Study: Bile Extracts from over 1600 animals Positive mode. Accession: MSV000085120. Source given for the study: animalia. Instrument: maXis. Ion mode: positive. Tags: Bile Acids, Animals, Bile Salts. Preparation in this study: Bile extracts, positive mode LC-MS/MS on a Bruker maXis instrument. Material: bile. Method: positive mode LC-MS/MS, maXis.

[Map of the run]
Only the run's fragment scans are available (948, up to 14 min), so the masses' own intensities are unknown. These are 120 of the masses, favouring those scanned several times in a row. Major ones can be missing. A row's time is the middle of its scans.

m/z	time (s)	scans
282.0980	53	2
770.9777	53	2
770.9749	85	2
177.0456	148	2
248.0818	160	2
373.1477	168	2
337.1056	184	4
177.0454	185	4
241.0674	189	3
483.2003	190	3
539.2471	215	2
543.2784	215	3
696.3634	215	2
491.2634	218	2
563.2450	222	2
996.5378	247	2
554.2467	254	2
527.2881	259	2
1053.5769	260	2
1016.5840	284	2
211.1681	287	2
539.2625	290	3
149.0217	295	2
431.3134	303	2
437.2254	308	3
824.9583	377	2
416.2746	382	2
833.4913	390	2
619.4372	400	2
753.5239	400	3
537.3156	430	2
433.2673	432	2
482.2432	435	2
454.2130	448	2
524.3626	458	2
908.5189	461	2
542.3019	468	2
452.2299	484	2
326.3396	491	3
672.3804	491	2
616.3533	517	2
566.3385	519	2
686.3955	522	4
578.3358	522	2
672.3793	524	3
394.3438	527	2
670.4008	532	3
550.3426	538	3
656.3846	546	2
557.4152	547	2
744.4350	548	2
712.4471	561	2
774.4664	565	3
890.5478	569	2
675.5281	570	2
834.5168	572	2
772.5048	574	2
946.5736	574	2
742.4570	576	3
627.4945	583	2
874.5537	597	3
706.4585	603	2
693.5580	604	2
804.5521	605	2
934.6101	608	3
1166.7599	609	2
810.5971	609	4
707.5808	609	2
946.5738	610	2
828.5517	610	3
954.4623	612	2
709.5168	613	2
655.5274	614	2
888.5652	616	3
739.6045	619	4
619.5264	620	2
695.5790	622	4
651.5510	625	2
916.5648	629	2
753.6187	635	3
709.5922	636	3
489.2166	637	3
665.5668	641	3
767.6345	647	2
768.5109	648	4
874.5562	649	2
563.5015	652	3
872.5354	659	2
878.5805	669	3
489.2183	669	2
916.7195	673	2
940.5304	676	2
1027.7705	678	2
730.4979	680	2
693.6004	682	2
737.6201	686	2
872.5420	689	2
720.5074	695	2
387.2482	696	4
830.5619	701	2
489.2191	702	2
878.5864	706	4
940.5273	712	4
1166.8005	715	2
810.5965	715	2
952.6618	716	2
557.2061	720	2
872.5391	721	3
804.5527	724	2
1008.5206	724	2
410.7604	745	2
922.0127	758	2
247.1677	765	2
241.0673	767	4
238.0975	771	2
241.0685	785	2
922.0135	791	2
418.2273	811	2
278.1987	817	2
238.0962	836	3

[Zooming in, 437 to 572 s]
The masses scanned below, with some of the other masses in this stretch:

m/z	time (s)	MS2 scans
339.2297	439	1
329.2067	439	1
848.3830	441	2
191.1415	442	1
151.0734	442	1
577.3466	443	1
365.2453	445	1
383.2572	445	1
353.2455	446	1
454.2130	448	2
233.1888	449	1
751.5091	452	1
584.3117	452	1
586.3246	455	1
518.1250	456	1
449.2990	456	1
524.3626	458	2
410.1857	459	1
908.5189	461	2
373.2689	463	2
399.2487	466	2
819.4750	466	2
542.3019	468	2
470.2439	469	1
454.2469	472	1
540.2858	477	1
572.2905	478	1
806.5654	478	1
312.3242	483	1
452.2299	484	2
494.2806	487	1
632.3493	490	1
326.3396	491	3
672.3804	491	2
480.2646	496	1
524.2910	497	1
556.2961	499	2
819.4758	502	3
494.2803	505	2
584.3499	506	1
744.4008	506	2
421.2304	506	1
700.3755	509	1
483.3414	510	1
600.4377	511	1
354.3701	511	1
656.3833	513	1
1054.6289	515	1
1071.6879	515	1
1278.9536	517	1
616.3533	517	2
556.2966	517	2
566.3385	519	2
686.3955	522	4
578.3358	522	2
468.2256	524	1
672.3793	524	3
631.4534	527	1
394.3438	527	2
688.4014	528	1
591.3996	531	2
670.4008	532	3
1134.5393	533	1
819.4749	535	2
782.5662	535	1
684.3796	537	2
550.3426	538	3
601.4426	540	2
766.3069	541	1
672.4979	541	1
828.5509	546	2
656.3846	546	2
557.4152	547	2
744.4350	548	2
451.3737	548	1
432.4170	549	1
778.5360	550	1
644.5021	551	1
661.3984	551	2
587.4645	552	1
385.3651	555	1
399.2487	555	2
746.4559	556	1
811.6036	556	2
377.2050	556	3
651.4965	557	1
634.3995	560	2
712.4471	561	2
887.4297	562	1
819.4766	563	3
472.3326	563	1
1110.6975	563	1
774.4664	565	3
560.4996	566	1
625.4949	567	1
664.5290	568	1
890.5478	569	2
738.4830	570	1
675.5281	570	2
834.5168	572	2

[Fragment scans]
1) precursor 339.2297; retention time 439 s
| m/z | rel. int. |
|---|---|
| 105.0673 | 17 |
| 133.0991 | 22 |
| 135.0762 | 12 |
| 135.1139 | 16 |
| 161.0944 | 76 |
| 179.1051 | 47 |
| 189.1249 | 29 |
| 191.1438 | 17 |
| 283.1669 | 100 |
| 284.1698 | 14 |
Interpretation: Ion formula probably C23H31O2+. Confidence 0.79.
Fragment ions: m/z 161.0944 C11H13O+; m/z 179.1051 C11H15O2+; m/z 283.1669 C19H23O2+ (loss of C4H8)

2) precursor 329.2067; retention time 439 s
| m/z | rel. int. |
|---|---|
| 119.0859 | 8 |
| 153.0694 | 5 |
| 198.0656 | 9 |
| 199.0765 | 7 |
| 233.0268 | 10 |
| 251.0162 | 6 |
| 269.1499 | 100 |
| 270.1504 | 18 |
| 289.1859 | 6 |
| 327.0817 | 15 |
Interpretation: Ion formula probably C19H30NaO3+. This ion alone may not settle the call. Confidence 0.78.
Fragment ions: m/z 153.0694 C12H9+; m/z 269.1499 C16H22NaO2+ (loss of C3H8O)

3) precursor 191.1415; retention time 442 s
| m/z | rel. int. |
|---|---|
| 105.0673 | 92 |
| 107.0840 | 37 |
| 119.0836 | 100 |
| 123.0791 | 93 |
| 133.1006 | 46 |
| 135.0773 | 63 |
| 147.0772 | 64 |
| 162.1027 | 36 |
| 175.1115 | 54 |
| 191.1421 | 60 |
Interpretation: Ion C13H19O+, likely [M+H]+ of C13H18O; structure open. Some main peaks are unassigned, so the spectrum may be mixed.

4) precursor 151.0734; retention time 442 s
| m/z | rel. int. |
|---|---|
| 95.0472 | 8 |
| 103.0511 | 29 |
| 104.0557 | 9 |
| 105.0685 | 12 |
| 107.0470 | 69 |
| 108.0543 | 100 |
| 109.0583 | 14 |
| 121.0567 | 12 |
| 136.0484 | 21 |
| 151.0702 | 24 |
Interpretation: Mass differences fit CH2O2 to 105.0685. Low-mass fragments fit 108.0543 C5H6N3+, 105.0685 C8H9+.

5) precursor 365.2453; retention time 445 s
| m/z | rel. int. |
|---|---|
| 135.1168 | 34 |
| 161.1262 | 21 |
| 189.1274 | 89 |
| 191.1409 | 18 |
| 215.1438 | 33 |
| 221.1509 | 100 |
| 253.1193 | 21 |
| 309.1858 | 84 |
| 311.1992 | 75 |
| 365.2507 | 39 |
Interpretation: Ion formula probably C25H33O2+.

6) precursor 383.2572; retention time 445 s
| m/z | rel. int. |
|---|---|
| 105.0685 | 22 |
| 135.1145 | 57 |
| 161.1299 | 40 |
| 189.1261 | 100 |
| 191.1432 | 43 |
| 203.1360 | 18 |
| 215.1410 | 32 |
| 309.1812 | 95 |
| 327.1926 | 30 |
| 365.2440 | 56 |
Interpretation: Ion formula probably C25H35O3+. Confidence 0.86.
Possible structures for C25H34O3 [M+H]+ (probability): Anhydroophiobolin A, CC(C)=CC1CC(C)C2(CCC3(C)CC4C(C)=CC(=O)C4C(C=O)=CCC32)O1 7%; CC(=C1C=CC(=O)O1)C1CCC2C3CC=C4CC(O)CCC4(C)C3CCC12C 4%; none of these 89%
Fragment ions: m/z 105.0685 C8H9+; m/z 189.1261 C13H17O+; m/z 215.1410 C15H19O+; m/z 309.1812 C21H25O2+ (loss of C4H10O); m/z 327.1926 C21H27O3+ (loss of C4H8); m/z 365.2440 C25H33O2+ (loss of H2O)

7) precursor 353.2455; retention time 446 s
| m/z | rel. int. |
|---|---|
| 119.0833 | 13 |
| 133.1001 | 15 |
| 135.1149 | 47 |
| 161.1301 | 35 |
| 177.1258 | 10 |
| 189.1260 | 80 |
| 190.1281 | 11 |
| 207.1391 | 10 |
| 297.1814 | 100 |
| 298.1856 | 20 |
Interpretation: Ion formula probably C24H33O2+. Confidence 0.84.
Possible structures for C24H32O2 [M+H]+ (probability): Quinbolone, CC12C=CC(=O)C=C1CCC1C2CCC2(C)C(OC3=CCCC3)CCC12 24%; none of these 76%
Fragment ions: m/z 133.1001 C10H13+; m/z 135.1149 C10H15+; m/z 177.1258 C12H17O+; m/z 189.1260 C13H17O+; m/z 297.1814 C20H25O2+ (loss of C4H8)

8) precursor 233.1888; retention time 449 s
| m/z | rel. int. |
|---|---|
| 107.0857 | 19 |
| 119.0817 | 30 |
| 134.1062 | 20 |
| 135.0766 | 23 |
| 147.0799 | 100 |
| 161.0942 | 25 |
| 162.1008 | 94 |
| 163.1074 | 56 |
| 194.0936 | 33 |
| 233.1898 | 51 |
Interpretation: Ion formula C16H25O+; adduct and structure open. Some main peaks are unassigned, so the spectrum may be mixed.

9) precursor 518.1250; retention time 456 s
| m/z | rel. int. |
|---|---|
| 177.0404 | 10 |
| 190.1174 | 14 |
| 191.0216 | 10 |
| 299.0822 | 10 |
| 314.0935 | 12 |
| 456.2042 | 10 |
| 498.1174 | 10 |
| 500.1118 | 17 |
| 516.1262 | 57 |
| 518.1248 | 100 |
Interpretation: Mass differences fit H2O to 500.1118, HF to 498.1174.

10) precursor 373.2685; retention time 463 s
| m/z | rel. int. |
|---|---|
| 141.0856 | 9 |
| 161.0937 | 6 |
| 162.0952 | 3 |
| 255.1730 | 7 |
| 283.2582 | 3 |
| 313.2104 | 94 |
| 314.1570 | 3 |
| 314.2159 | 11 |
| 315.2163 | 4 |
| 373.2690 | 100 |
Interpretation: Tentative formulas, best first: C19H37N2O5+ 0.09.

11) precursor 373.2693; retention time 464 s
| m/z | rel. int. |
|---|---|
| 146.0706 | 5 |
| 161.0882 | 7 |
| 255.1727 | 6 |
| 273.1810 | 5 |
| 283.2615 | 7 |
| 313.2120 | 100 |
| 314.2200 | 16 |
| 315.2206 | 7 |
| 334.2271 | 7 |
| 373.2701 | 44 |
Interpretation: [M+Na]+ of C22H38O3; a weak lead is 3,4-Dimethyl-5-pentyl-2-furanundecanoic acid, CCCCCc1oc(CCCCCCCCCCC(=O)O)c(C)c1C or something close to it. This ion alone may not settle the call. Confidence 0.56.
Fragment ions: m/z 273.1810 C16H26NaO2+; m/z 283.2615 C18H35O2+ (loss of C4H3NaO); m/z 313.2120 C19H30NaO2+ (loss of C3H8O); m/z 314.2200 C19H31NaO2+•; m/z 373.2701 C22H38NaO3+ (precursor)

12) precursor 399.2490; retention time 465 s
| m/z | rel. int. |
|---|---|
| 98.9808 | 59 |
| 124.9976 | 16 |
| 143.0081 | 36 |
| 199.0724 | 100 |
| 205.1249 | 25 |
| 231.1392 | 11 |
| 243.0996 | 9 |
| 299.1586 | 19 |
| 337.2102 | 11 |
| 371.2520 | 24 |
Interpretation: [M+H]+ of C18H39O7P; best candidate, uncertain: Tri(butoxyethyl)phosphate, CCCCOCCOP(=O)(OCCOCCCC)OCCOCCCC. Confidence 0.56.
Possible structures for C18H39O7P [M+H]+ (probability): Tri(butoxyethyl)phosphate, CCCCOCCOP(=O)(OCCOCCCC)OCCOCCCC 60%; tris[1-(2-methylpropoxy)ethyl] phosphate, CC(C)COC(C)OP(=O)(OC(C)OCC(C)C)OC(C)OCC(C)C 11%; tris(pentan-3-yloxymethyl) phosphate, CCC(CC)OCOP(=O)(OCOC(CC)CC)OCOC(CC)CC 6%; none of these 23%
Fragment ions: m/z 199.0724 C6H16O5P+; m/z 299.1586 C12H28O6P+; m/z 337.2102 C16H34O5P+ (loss of C2H6O2); m/z 371.2520 C17H40O6P+ (loss of CO)

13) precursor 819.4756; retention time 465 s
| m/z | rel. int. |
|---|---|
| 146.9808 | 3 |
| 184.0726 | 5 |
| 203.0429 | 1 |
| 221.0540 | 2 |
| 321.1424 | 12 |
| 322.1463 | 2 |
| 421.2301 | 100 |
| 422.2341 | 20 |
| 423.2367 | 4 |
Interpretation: Ion formula C36H78NaO14P2+; adduct and structure open. Confidence 0.97.

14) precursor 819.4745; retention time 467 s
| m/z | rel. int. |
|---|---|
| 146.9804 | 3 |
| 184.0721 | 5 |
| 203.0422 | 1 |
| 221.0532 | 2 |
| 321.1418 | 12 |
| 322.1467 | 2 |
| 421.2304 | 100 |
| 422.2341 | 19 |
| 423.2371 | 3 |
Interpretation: Ion formula C36H78NaO14P2+; adduct and structure open. Confidence 0.97.
Fragment ions: m/z 321.1418 C12H27NaO6P+

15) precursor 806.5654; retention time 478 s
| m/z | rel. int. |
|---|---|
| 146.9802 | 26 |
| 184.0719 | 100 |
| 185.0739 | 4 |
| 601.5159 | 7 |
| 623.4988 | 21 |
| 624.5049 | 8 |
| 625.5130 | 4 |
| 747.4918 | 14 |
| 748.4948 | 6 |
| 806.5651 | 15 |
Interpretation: Ion C46H81NO8P+, likely [M+H]+ of C46H80NO8P; structure open. Confidence 0.95.
Fragment ions: m/z 184.0719 C5H15NO4P+; m/z 601.5159 C39H69O4+; m/z 747.4918 C43H72O8P+ (loss of C3H9N)

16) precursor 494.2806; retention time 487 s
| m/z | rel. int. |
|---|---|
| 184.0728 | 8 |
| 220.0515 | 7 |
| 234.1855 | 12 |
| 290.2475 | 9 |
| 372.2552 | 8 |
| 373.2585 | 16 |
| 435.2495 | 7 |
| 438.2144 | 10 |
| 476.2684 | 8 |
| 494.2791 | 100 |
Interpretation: Mass differences fit H2O to 476.2684.

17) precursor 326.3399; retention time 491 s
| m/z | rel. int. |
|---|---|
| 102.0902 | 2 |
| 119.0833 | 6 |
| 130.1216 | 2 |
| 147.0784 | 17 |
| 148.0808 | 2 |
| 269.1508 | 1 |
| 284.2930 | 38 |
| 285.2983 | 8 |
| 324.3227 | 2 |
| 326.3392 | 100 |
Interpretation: Ion C21H44NO+, likely [M+H]+ of C21H43NO; structure open. Confidence 0.96.
Possible structures for C21H43NO [M+H]+ (probability): N-propyloctadecanamide, CCCCCCCCCCCCCCCCCC(=O)NCCC 7%; N-ethyl-N-methyloctadecanamide, CCCCCCCCCCCCCCCCCC(=O)N(C)CC 4%; none of these 89%
Fragment ions: m/z 102.0902 C5H12NO+; m/z 130.1216 C7H16NO+; m/z 284.2930 C18H38NO+ (loss of C3H6); m/z 326.3392 C21H44NO+ (precursor)

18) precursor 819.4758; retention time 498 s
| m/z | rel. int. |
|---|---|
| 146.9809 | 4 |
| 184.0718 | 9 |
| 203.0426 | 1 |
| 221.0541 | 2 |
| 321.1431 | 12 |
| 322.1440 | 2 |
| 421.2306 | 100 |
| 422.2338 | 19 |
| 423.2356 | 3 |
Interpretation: Ion formula C36H78NaO14P2+; adduct and structure open. Confidence 0.97.

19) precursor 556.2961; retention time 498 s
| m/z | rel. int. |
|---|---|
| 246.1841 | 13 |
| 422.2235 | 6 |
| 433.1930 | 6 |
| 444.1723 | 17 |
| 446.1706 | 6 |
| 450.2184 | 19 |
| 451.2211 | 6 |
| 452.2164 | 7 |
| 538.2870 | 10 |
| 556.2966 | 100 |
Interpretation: Tentative formulas, best first: C26H48NNaO8P+ 0.16.

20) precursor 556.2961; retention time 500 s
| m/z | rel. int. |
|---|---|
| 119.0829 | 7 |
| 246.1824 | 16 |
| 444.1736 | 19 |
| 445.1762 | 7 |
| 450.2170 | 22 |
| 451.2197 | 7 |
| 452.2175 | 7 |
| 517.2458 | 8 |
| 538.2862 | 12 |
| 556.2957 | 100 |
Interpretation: No confident match or formula.

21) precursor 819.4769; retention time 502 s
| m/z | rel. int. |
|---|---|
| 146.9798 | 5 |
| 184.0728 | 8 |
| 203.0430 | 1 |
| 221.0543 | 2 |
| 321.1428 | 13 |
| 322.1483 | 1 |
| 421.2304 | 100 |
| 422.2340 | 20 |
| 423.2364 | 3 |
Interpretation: Ion formula C36H78NaO14P2+; adduct and structure open. Confidence 0.97.

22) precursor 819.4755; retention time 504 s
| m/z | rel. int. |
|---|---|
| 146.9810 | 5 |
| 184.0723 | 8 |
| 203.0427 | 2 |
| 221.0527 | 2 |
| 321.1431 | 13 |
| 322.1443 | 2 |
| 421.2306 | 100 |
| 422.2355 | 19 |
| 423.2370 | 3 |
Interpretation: Ion formula C36H78NaO14P2+; adduct and structure open. Confidence 0.97.

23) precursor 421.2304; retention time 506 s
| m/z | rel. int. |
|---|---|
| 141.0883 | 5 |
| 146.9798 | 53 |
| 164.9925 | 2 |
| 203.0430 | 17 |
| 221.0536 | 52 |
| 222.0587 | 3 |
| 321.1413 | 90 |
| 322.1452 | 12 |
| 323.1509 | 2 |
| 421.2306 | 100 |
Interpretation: Ion formula C18H39NaO7P+; adduct and structure open. Confidence 1.00.
Fragment ions: m/z 141.0883 C6H14NaO2+; m/z 146.9798 C2H5NaO4P+; m/z 203.0430 C6H13NaO4P+; m/z 221.0536 C6H15NaO5P+; m/z 321.1413 C12H27NaO6P+; m/z 421.2306 C18H39NaO7P+ (precursor)

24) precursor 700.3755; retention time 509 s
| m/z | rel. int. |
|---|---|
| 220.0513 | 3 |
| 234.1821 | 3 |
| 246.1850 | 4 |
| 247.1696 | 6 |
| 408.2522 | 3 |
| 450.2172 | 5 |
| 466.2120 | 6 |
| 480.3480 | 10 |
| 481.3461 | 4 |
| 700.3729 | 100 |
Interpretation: Not annotated.

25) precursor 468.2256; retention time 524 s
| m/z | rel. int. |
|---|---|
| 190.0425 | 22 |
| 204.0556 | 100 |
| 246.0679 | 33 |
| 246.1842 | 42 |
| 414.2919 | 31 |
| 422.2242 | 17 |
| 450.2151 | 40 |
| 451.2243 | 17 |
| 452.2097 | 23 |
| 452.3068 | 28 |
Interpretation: Mass differences fit H2O to 450.2151.

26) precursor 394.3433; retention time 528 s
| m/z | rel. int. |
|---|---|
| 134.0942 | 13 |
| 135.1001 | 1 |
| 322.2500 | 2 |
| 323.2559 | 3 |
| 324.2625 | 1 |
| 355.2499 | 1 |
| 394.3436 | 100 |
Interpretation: Ion formula C28H44N+; adduct and structure open. This scan alone may not settle the call.

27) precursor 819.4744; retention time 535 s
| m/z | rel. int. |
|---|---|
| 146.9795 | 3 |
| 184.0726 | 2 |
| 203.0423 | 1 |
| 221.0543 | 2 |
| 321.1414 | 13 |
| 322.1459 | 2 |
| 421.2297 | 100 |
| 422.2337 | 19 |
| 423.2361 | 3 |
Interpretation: Ion formula C36H78NaO14P2+; adduct and structure open. Confidence 0.97.
Fragment ions: m/z 321.1414 C12H27NaO6P+

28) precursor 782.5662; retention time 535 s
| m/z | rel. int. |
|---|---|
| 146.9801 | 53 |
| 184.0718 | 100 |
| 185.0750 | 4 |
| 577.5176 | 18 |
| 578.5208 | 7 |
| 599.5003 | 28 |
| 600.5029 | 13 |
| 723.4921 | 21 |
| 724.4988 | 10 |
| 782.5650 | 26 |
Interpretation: Ion formula C42H82NNaO8P+; adduct and structure open. Confidence 0.97. Likely class: Glycerophospholipids.
Fragment ions: m/z 146.9801 C2H5NaO4P+; m/z 599.5003 C39H67O4+; m/z 723.4921 C39H73NaO8P+ (loss of C3H9N); m/z 782.5650 C42H82NNaO8P+ (precursor)

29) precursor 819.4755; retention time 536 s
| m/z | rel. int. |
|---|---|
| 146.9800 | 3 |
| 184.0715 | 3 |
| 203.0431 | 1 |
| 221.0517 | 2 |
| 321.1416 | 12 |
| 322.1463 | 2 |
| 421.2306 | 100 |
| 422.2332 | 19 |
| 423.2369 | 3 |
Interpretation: Ion formula C36H78NaO14P2+; adduct and structure open. Confidence 0.99. Likely class: Organic phosphoric acids and derivatives.
Fragment ions: m/z 321.1416 C12H27NaO6P+

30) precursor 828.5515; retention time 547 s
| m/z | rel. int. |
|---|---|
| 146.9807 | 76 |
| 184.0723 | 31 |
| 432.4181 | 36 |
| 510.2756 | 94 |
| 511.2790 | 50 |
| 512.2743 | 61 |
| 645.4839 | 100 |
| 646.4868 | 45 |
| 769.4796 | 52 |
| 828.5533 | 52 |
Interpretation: Probably PC 40:9, C48H78NO8P, as [M+H]+. This scan alone may not settle the call. Confidence 0.70.
Fragment ions: m/z 184.0723 C5H15NO4P+; m/z 432.4181 C29H54NO+; m/z 510.2756 C30H41NO4P+; m/z 511.2790 C27H44O7P+; m/z 512.2743 C26H43NO7P+; m/z 828.5533 C48H79NO8P+ (precursor)

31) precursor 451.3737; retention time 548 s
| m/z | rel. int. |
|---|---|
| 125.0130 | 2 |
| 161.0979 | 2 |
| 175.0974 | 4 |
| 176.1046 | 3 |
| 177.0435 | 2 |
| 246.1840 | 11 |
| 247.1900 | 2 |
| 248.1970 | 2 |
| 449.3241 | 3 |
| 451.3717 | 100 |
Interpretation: No confident match or formula.

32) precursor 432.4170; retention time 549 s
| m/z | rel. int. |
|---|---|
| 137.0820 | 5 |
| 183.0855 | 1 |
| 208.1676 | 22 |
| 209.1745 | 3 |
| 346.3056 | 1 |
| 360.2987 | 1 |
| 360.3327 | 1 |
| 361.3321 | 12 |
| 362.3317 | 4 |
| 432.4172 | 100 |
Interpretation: Ion formula probably C29H54NO+. Confidence 0.53.
Fragment ions: m/z 137.0820 C8H11NO+•; m/z 208.1676 C13H22NO+; m/z 361.3321 C24H43NO+•; m/z 432.4172 C29H54NO+ (precursor)

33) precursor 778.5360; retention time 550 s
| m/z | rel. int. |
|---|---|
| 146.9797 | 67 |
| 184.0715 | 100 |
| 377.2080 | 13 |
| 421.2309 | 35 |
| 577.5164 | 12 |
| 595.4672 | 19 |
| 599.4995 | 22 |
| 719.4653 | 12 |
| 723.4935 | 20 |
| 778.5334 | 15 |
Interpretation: Lipid PC 36:6 (C44H76NO8P, [M+H]+); chains and positions are not fixed. Confidence 0.92.
Fragment ions: m/z 184.0715 C5H15NO4P+; m/z 421.2309 C20H38O7P+; m/z 577.5164 C37H69O4+; m/z 599.4995 C39H67O4+; m/z 778.5334 C44H77NO8P+ (precursor)

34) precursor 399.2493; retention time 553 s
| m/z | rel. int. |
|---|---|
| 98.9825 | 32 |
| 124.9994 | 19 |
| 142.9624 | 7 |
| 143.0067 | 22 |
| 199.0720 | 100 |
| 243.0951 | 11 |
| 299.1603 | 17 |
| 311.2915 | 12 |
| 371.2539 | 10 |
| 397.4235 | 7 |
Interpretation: [M+H]+ of C18H39O7P; best candidate, uncertain: Tri(butoxyethyl)phosphate, CCCCOCCOP(=O)(OCCOCCCC)OCCOCCCC. This scan alone may not settle the call. Confidence 0.52.
Possible structures for C18H39O7P [M+H]+ (probability): Tri(butoxyethyl)phosphate, CCCCOCCOP(=O)(OCCOCCCC)OCCOCCCC 59%; tris[1-(2-methylpropoxy)ethyl] phosphate, CC(C)COC(C)OP(=O)(OC(C)OCC(C)C)OC(C)OCC(C)C 9%; none of these 32%
Fragment ions: m/z 124.9994 C2H6O4P+; m/z 199.0720 C6H16O5P+; m/z 299.1603 C12H28O6P+; m/z 371.2539 C17H40O6P+ (loss of CO)

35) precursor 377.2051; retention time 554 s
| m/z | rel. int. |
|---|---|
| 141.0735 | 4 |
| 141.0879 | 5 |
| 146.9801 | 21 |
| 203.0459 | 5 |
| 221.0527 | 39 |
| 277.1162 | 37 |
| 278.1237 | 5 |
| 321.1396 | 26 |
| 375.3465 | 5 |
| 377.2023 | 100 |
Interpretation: Ion C16H35NaO6P+, likely [M+Na]+ of C16H35O6P; structure open. Confidence 0.98.
Possible structures for C16H35O6P [M+Na]+ (probability): CCCCOCCOP(=O)(OCCCC)OCCOCCCC (in silico) 22%; none of these 78%
Fragment ions: m/z 141.0879 C6H14NaO2+; m/z 146.9801 C2H5NaO4P+; m/z 221.0527 C6H15NaO5P+; m/z 277.1162 C10H23NaO5P+; m/z 377.2023 C16H35NaO6P+ (precursor)

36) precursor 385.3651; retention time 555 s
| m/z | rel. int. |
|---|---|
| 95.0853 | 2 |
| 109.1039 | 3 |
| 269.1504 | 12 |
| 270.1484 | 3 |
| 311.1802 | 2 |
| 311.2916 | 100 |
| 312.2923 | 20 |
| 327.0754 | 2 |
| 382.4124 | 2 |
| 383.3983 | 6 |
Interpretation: Tentative formulas, best first: C24H49O3+ 0.20.

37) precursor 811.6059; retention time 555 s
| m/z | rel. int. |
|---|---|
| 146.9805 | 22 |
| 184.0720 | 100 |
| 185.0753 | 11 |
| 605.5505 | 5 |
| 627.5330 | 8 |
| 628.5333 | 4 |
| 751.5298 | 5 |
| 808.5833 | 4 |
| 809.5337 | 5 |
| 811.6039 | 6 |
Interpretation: Probably PC 38:4, C46H84NO8P, as [M+H]+. What was isolated is the M+1 isotope of that ion. Confidence 0.72.

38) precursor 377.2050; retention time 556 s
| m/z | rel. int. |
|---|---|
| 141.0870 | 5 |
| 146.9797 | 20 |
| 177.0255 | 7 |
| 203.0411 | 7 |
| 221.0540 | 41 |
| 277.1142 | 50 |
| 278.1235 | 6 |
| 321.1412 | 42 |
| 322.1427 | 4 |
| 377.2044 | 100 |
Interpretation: Ion C16H35NaO6P+, likely [M+Na]+ of C16H35O6P; structure open. Confidence 0.98.
Possible structures for C16H35O6P [M+Na]+ (probability): CCCCOCCOP(=O)(OCCCC)OCCOCCCC (in silico) 22%; none of these 78%
Fragment ions: m/z 141.0870 C6H14NaO2+; m/z 221.0540 C6H15NaO5P+; m/z 277.1142 C10H23NaO5P+; m/z 321.1412 C12H27NaO6P+ (loss of C4H8); m/z 377.2044 C16H35NaO6P+ (precursor)

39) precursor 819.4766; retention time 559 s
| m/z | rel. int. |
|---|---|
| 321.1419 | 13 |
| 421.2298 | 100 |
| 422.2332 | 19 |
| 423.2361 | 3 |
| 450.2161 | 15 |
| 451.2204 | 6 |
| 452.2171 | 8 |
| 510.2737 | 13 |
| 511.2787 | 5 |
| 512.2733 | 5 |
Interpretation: Ion formula probably C36H78NaO14P2+. This scan alone may not settle the call. Confidence 0.59.
Fragment ions: m/z 321.1419 C12H27NaO6P+

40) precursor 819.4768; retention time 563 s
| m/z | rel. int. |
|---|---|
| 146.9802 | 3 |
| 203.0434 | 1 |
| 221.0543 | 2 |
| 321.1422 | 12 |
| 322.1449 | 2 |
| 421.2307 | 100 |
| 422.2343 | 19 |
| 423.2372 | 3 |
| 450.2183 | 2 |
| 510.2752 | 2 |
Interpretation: Ion formula C36H78NaO14P2+; adduct and structure open. This scan alone may not settle the call. Confidence 0.92.

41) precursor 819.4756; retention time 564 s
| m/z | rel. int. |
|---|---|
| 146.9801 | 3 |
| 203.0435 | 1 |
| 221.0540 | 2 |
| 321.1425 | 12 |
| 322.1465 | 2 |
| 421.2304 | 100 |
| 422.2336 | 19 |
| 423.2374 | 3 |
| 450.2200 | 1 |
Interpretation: Ion formula C36H78NaO14P2+; adduct and structure open. Confidence 0.99. Likely class: Organic phosphoric acids and derivatives.

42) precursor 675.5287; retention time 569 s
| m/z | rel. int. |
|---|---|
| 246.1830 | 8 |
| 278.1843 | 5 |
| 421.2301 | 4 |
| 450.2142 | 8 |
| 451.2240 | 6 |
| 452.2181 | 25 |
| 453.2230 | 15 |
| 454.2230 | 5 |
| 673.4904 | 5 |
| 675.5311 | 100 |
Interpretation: Reads as inorganic or metal-containing ion. This scan alone may not settle the call. Confidence 0.78.

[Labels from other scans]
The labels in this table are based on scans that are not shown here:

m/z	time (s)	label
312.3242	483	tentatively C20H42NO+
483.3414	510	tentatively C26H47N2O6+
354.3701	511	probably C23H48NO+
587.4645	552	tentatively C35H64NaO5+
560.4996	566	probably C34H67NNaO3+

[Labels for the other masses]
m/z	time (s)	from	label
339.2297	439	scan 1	tentatively C23H31O2+
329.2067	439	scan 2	tentatively C19H30NaO3+
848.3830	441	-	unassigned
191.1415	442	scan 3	probably C13H18O [M+H]+ (the spectrum may be mixed)
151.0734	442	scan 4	unassigned
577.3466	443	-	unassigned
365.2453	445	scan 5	tentatively C25H33O2+
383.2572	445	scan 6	tentatively C25H35O3+
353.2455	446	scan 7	tentatively C24H33O2+
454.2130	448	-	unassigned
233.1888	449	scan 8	probably C16H25O+ (the spectrum may be mixed)
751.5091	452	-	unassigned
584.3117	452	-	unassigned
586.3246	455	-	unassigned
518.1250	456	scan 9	unassigned
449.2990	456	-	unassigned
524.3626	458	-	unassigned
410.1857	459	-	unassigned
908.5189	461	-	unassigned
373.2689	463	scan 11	tentatively 3,4-Dimethyl-5-pentyl-2-furanundecanoic acid or an isomer, C22H38O3 [M+Na]+
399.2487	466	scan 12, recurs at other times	tentatively Tri(butoxyethyl)phosphate, C18H39O7P [M+H]+, usually a lab contaminant (perhaps background, or a peak's tail)
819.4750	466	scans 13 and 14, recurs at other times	C36H78NaO14P2+ (perhaps background, or a peak's tail)
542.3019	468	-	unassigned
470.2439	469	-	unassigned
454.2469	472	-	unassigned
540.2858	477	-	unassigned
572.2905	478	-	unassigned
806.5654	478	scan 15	probably C46H80NO8P [M+H]+
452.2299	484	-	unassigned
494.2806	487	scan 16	unassigned
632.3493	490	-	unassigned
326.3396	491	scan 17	probably C21H43NO [M+H]+
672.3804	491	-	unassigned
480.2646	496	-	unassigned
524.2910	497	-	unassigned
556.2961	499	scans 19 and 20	unassigned
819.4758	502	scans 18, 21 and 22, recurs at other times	C36H78NaO14P2+ (perhaps background, or a peak's tail)
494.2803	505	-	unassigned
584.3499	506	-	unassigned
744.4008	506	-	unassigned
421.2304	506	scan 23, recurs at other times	C18H39NaO7P+ (perhaps background, or a peak's tail)
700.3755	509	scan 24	unassigned
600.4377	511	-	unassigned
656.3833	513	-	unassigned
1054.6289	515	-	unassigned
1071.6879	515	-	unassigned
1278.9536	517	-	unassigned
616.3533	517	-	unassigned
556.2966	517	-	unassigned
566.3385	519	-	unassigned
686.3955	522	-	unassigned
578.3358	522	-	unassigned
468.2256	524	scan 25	unassigned
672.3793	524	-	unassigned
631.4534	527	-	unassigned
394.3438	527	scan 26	probably C28H44N+
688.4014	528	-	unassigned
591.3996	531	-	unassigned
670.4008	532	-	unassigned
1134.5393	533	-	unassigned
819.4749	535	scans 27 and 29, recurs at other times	C36H78NaO14P2+ (perhaps background, or a peak's tail)
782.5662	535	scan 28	C42H82NNaO8P+
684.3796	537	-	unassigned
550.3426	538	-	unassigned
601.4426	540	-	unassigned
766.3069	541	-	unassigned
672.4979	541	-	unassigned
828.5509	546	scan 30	likely PC 40:9, C48H78NO8P [M+H]+
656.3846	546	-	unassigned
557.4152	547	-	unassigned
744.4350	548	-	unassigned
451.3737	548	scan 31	unassigned
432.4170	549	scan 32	tentatively C29H54NO+
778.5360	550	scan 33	PC 36:6, C44H76NO8P [M+H]+
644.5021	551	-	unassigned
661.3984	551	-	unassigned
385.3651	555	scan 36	unassigned
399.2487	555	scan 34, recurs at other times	tentatively Tri(butoxyethyl)phosphate, C18H39O7P [M+H]+, usually a lab contaminant (perhaps background, or a peak's tail)
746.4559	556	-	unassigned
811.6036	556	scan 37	perhaps an isotope peak of C46H85NO8P+
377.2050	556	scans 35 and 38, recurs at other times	probably C16H35O6P [M+Na]+ (perhaps background, or a peak's tail)
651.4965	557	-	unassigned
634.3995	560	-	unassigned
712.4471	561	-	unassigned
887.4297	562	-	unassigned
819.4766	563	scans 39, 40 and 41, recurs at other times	tentatively C36H78NaO14P2+ (perhaps background, or a peak's tail)
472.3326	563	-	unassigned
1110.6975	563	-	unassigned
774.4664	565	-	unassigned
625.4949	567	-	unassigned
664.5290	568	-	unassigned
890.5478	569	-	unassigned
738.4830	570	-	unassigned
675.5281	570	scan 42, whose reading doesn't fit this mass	unassigned
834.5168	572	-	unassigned